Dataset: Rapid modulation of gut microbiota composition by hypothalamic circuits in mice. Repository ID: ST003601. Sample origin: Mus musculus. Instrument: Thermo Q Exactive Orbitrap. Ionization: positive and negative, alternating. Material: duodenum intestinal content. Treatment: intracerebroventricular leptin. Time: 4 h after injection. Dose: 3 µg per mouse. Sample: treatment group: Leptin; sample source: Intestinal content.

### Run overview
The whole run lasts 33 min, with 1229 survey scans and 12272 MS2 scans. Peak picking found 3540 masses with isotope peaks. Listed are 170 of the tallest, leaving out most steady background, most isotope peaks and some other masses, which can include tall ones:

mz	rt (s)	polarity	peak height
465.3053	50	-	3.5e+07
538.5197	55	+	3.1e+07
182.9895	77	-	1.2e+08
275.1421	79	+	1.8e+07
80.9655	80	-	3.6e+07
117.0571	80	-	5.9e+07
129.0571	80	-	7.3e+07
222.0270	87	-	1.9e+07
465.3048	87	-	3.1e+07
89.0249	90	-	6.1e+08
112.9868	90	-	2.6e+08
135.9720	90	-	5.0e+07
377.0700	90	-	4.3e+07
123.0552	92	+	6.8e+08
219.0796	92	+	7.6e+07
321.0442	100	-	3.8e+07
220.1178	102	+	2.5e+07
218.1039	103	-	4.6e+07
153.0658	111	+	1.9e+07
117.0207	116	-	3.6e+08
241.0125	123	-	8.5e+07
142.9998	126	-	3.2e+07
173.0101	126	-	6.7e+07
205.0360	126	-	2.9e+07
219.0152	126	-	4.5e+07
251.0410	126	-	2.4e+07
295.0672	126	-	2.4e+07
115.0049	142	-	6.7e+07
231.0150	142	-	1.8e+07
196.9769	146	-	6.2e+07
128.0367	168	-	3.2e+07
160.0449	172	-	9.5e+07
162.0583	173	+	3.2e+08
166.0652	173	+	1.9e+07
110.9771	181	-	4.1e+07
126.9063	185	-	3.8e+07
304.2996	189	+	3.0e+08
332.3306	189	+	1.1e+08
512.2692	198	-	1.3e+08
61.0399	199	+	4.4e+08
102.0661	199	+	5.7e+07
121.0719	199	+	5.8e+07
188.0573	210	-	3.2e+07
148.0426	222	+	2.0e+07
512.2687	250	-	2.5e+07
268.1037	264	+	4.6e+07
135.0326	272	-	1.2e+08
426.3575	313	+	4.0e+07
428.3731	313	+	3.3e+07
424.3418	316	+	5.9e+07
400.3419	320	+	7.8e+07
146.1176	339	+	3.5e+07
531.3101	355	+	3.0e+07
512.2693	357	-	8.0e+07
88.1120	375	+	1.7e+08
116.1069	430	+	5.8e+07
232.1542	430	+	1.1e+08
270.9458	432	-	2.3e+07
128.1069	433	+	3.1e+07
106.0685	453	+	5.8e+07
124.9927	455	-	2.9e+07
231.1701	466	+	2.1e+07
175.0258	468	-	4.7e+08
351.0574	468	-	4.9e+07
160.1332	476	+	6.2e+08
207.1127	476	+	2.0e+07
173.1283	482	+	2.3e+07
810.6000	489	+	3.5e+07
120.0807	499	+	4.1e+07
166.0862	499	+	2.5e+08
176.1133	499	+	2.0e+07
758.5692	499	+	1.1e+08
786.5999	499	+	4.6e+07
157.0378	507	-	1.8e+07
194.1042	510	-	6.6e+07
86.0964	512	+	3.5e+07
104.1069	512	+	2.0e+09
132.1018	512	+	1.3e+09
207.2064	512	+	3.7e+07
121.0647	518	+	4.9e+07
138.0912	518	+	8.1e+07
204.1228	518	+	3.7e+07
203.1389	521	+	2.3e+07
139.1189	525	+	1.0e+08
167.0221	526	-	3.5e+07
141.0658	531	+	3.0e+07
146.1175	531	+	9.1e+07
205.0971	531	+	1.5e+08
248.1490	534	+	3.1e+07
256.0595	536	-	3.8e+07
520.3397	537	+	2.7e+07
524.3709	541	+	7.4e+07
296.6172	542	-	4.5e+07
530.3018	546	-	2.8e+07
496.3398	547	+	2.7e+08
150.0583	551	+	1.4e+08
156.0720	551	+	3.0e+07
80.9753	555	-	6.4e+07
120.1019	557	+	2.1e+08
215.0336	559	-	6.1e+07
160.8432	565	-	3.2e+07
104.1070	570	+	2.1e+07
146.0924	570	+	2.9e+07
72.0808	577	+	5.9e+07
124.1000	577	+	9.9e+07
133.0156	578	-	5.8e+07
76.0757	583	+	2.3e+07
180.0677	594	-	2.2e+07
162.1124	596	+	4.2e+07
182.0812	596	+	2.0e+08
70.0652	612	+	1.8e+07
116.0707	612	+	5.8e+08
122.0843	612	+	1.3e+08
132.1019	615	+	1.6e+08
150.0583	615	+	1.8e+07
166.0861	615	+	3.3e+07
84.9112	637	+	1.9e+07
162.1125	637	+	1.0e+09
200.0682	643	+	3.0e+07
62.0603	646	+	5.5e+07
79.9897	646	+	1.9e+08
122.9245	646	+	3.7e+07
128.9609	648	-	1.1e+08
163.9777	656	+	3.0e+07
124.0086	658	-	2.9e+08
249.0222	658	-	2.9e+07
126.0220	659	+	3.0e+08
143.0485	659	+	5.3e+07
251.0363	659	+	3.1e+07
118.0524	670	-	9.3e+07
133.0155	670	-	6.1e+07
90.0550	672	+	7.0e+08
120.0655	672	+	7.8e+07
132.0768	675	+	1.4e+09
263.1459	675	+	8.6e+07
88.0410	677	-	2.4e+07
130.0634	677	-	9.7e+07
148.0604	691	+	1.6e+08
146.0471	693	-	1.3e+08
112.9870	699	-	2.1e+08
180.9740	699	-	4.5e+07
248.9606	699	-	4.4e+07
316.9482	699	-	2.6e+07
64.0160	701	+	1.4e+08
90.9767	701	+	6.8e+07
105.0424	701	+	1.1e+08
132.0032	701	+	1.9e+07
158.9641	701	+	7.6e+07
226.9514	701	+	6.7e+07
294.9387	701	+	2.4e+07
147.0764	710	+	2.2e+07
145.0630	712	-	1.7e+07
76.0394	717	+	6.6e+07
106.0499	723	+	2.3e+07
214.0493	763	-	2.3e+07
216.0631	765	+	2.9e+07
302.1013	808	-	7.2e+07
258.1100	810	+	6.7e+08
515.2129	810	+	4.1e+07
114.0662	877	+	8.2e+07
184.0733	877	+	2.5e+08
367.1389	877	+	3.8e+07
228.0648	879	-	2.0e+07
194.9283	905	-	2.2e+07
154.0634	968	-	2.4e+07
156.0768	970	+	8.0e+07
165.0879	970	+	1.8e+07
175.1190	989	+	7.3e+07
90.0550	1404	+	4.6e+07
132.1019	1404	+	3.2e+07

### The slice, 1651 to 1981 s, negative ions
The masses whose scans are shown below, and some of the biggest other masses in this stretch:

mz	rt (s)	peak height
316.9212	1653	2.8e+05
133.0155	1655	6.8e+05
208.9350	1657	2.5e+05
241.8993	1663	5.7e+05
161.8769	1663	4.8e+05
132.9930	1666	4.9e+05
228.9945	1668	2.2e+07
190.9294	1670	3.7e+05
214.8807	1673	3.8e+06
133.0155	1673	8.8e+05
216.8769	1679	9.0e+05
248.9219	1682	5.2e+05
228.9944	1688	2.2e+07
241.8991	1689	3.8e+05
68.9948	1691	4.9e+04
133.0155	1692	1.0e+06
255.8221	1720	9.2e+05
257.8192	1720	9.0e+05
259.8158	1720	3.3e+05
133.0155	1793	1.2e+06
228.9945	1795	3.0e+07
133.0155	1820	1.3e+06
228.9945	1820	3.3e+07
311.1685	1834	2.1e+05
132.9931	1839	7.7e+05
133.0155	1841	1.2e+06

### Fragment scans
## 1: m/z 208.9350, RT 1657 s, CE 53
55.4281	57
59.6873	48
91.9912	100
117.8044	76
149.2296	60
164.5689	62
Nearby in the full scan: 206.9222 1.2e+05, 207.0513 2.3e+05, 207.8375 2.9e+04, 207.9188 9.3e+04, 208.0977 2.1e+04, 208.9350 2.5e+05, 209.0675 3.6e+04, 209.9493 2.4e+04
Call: Reads as inorganic or metal-containing ion. This scan alone may not settle the call. Confidence 0.78.

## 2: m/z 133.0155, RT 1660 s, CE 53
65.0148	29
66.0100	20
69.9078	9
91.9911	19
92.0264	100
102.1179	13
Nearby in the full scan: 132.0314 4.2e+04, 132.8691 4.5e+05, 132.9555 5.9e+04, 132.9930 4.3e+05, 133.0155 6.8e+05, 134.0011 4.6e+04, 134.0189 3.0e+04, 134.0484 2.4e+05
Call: Tentative composition C5HN4O-. Much of the strong signal is not assigned to this ion. The spectrum may be mixed.

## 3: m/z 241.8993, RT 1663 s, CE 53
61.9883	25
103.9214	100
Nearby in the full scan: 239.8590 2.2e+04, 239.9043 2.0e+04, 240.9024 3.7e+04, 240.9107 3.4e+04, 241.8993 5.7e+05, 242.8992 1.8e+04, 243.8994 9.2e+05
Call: Reads as inorganic or metal-containing ion. Confidence 0.80.

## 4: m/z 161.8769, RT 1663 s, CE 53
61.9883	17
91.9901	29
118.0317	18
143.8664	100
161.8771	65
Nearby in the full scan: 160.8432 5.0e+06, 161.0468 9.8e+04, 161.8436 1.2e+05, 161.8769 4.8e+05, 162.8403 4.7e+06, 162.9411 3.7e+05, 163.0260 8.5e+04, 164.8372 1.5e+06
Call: Reads as inorganic or metal-containing ion. This scan alone may not settle the call. Confidence 0.78.

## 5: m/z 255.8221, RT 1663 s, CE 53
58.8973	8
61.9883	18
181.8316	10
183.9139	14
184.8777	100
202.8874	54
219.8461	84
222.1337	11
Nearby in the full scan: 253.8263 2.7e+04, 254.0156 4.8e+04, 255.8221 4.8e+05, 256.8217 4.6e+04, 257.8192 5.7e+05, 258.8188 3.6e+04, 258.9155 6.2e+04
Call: Reads as inorganic or metal-containing ion. Confidence 0.80.

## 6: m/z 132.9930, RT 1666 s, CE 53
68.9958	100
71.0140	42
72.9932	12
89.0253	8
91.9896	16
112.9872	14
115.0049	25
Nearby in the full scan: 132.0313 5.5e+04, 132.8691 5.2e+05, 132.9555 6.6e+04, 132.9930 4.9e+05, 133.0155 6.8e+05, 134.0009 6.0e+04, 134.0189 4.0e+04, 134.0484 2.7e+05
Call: By mass alone: 71.0140 C3H3O2-. The spectrum may be mixed.

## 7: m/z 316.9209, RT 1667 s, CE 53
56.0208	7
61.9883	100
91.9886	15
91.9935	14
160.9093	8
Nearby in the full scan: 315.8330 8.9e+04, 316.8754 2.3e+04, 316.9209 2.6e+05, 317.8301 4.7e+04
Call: Tentative composition C7H8ClO6P2S-. This scan alone may not settle the call. Much of the strong signal is not assigned to this ion.

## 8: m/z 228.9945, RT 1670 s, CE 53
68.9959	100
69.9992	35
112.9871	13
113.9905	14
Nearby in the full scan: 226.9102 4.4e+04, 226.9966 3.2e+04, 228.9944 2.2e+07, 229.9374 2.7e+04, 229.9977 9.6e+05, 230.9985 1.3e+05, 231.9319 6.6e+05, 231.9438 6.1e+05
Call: Composition C4H3F6O4-; not identified further. Confidence 0.97. Likely class: Organooxygen compounds. This scan alone may not settle the call.
Peak assignments:
68.9959: CF3- (loss of C3H3F3O4)

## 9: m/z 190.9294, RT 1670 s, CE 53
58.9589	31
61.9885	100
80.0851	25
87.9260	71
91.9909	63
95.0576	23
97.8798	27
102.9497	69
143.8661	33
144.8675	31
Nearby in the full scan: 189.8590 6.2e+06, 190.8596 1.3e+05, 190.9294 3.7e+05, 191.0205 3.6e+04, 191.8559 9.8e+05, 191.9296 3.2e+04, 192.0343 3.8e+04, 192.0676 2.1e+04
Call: Reads as inorganic or metal-containing ion. This scan alone may not settle the call. Confidence 0.78.

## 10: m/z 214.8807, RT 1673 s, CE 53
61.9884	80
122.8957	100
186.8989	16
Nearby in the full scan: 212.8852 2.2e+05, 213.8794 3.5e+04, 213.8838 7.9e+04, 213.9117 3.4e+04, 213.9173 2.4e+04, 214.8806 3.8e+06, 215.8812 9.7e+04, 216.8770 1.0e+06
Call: Reads as inorganic or metal-containing ion. Confidence 0.80.

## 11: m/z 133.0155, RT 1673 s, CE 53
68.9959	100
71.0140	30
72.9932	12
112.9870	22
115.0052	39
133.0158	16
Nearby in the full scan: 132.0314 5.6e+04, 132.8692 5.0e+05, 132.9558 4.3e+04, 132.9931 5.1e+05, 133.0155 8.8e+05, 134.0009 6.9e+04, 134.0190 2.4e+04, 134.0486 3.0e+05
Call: Tentative composition C5HN4O-. This scan alone may not settle the call. The spectrum may be mixed.

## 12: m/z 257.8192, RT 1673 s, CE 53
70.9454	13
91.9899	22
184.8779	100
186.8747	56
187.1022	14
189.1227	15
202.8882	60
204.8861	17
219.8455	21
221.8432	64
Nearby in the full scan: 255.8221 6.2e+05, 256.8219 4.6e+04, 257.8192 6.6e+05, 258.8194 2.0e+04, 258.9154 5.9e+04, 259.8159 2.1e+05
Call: Reads as inorganic or metal-containing ion. Confidence 0.80.

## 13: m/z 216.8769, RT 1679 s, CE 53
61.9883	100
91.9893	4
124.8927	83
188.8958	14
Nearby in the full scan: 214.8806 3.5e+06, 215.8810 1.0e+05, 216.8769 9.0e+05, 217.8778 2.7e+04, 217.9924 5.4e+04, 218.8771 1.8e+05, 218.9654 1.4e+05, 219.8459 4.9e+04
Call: Reads as inorganic or metal-containing ion. Confidence 0.80.

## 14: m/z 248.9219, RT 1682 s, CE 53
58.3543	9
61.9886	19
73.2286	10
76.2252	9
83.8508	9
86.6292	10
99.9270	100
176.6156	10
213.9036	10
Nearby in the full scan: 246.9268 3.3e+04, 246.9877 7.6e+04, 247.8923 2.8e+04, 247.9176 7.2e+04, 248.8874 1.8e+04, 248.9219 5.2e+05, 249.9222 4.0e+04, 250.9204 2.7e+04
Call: Reads as inorganic or metal-containing ion. This scan alone may not settle the call. Confidence 0.78.

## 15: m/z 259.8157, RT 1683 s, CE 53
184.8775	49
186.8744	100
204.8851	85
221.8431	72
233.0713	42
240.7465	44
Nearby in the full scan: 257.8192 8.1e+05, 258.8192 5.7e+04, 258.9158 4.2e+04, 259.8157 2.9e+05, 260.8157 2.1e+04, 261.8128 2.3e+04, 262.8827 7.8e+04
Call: Reads as inorganic or metal-containing ion. Confidence 0.80.

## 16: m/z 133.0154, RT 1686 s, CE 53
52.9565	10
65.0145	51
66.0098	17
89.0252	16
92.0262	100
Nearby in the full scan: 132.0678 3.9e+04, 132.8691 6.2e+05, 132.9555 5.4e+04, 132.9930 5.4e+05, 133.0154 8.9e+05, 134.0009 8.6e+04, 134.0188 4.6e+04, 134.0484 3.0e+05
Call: Tentative composition C5HN4O-. Much of the strong signal is not assigned to this ion. The spectrum may be mixed.

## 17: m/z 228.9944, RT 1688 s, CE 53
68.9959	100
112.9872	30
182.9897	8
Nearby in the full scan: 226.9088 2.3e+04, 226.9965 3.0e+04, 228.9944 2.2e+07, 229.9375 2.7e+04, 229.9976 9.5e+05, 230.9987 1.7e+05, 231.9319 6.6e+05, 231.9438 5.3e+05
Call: Tentative composition C4H3F6O4-. Confidence 0.84.
Peak assignments:
182.9897: C3HF6O2- (loss of CH2O2)
68.9959: CF3- (loss of C3H3F3O4)

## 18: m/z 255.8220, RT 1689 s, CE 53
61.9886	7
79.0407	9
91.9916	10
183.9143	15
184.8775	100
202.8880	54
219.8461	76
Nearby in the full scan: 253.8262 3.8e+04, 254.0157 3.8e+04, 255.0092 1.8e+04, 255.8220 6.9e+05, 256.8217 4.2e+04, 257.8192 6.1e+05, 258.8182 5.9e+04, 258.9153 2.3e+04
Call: Reads as inorganic or metal-containing ion. Confidence 0.80.

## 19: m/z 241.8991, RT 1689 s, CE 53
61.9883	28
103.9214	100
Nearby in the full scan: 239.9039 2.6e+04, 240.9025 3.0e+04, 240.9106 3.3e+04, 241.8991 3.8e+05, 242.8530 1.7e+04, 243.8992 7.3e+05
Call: Reads as inorganic or metal-containing ion. Confidence 0.80.

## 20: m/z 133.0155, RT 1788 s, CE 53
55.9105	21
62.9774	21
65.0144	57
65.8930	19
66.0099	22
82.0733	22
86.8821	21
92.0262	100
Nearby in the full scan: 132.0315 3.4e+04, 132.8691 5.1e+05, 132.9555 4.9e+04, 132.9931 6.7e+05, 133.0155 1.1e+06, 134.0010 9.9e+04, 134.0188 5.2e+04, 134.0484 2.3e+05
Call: Tentative composition C5HN4O-. Much of the strong signal is not assigned to this ion. The spectrum may be mixed.

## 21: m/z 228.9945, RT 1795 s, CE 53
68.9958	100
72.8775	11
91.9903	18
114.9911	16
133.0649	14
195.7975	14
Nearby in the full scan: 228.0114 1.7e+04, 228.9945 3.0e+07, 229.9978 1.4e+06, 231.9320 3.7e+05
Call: Composition C4H3F6O4-; not identified further. Confidence 0.97. Likely class: Organooxygen compounds. This scan alone may not settle the call.
Peak assignments:
68.9958: CF3- (loss of C3H3F3O4)

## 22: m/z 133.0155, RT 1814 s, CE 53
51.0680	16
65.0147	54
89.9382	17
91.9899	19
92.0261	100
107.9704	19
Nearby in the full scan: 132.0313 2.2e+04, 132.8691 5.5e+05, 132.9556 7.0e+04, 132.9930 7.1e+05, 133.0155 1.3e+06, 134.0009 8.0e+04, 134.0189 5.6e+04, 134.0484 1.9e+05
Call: Tentative composition C5HN4O-. Much of the strong signal is not assigned to this ion. The spectrum may be mixed.

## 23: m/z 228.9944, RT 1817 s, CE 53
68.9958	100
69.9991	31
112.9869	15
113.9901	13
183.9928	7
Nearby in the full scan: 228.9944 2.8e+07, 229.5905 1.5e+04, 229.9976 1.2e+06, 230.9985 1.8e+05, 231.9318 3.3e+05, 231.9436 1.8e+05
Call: Composition C4H3F6O4-; not identified further. Confidence 0.97. Likely class: Organooxygen compounds. This scan alone may not settle the call.
Peak assignments:
68.9958: CF3- (loss of C3H3F3O4)

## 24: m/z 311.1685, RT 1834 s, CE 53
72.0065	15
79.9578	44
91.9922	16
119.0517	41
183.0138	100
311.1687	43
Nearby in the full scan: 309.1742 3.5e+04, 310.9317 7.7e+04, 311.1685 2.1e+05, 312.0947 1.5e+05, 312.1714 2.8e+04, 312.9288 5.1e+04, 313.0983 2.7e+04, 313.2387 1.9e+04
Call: Composition C17H27O3S-; not identified further. This scan alone may not settle the call.

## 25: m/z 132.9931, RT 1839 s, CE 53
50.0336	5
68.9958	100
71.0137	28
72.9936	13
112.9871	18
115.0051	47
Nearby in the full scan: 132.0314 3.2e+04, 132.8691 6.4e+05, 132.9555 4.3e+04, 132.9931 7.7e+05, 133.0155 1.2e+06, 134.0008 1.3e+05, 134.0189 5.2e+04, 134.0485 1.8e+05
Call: By mass alone: 71.0137 C3H3O2-. The spectrum may be mixed.

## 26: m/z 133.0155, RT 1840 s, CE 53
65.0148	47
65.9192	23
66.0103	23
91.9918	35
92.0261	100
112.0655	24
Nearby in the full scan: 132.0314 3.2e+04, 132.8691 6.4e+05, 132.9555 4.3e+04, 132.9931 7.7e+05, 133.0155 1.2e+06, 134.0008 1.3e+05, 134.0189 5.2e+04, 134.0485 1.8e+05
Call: Tentative composition C5HN4O-. Much of the strong signal is not assigned to this ion. The spectrum may be mixed.

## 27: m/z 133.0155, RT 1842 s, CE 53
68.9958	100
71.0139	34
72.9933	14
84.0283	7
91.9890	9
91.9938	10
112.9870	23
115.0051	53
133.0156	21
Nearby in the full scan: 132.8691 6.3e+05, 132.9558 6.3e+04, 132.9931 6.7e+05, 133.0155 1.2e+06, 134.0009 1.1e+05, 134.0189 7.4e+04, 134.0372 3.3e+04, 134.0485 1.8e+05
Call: Tentative composition C5HN4O-. This scan alone may not settle the call. The spectrum may be mixed.

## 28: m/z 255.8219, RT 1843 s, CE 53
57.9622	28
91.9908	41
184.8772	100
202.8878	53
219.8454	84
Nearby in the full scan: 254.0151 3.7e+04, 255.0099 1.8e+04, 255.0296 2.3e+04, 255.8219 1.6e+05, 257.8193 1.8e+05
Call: Reads as inorganic or metal-containing ion. Confidence 0.65.

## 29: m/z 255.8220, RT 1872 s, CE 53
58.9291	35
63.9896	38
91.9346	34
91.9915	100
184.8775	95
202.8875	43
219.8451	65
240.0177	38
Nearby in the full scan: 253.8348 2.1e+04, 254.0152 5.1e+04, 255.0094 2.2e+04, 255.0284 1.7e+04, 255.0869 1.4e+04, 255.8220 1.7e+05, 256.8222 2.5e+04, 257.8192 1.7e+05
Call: Reads as inorganic or metal-containing ion. Confidence 0.65.

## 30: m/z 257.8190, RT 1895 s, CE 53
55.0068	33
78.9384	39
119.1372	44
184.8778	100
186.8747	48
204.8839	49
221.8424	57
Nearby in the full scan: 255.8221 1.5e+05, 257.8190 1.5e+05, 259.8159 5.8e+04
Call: Reads as inorganic or metal-containing ion. This scan alone may not settle the call. Confidence 0.78.

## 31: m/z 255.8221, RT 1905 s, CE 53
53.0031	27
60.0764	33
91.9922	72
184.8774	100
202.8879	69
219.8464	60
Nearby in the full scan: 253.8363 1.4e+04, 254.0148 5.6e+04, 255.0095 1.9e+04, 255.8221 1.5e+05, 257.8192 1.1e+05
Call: Reads as inorganic or metal-containing ion. Confidence 0.80.

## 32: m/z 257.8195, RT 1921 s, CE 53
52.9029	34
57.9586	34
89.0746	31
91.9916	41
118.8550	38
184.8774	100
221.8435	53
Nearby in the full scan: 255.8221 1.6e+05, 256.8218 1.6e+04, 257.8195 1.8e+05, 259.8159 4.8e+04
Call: Reads as inorganic or metal-containing ion. This scan alone may not settle the call. Confidence 0.78.

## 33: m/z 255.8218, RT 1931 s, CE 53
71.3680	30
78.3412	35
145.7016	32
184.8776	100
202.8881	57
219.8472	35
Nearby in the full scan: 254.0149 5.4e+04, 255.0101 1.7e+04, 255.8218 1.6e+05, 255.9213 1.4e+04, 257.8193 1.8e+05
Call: Reads as inorganic or metal-containing ion. Confidence 0.80.

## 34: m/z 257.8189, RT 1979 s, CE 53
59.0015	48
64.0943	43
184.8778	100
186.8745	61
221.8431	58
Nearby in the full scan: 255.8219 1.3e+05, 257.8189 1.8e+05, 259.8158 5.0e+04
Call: Reads as inorganic or metal-containing ion. Confidence 0.65.

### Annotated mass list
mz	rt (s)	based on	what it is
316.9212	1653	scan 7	tentatively C7H8ClO6P2S- (the spectrum may be mixed)
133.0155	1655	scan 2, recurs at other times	tentatively C5HN4O- (the spectrum may be mixed) (perhaps background, or a peak's tail)
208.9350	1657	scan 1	probably an inorganic or metal-containing ion
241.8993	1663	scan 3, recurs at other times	probably an inorganic or metal-containing ion (perhaps background, or a peak's tail)
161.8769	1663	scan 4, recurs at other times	probably an inorganic or metal-containing ion (perhaps background, or a peak's tail)
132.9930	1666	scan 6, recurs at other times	unlabelled (perhaps background, or a peak's tail)
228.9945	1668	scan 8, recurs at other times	probably C4H3F6O4- (perhaps background, or a peak's tail)
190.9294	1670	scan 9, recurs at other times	probably an inorganic or metal-containing ion (perhaps background, or a peak's tail)
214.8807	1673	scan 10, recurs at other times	probably an inorganic or metal-containing ion (perhaps background, or a peak's tail)
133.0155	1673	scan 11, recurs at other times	tentatively C5HN4O- (the spectrum may be mixed) (perhaps background, or a peak's tail)
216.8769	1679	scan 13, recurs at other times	probably an inorganic or metal-containing ion (perhaps background, or a peak's tail)
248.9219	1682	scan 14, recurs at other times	probably an inorganic or metal-containing ion (perhaps background, or a peak's tail)
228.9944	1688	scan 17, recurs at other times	tentatively C4H3F6O4- (perhaps background, or a peak's tail)
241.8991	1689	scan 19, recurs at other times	probably an inorganic or metal-containing ion (perhaps background, or a peak's tail)
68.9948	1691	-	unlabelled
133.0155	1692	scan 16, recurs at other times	tentatively C5HN4O- (the spectrum may be mixed) (perhaps background, or a peak's tail)
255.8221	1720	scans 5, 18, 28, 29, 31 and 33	probably an inorganic or metal-containing ion
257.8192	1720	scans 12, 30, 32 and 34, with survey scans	probably an isotope peak of 255.8221
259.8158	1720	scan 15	probably an inorganic or metal-containing ion
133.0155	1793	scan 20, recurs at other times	tentatively C5HN4O- (the spectrum may be mixed) (perhaps background, or a peak's tail)
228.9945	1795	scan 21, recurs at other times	probably C4H3F6O4- (perhaps background, or a peak's tail)
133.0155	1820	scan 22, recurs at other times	tentatively C5HN4O- (the spectrum may be mixed) (perhaps background, or a peak's tail)
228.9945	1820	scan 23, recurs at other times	probably C4H3F6O4- (perhaps background, or a peak's tail)
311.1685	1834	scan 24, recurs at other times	probably C17H27O3S- (perhaps background, or a peak's tail)
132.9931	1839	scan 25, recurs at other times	unlabelled (perhaps background, or a peak's tail)
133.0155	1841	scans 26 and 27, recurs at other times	tentatively C5HN4O- (the spectrum may be mixed) (perhaps background, or a peak's tail)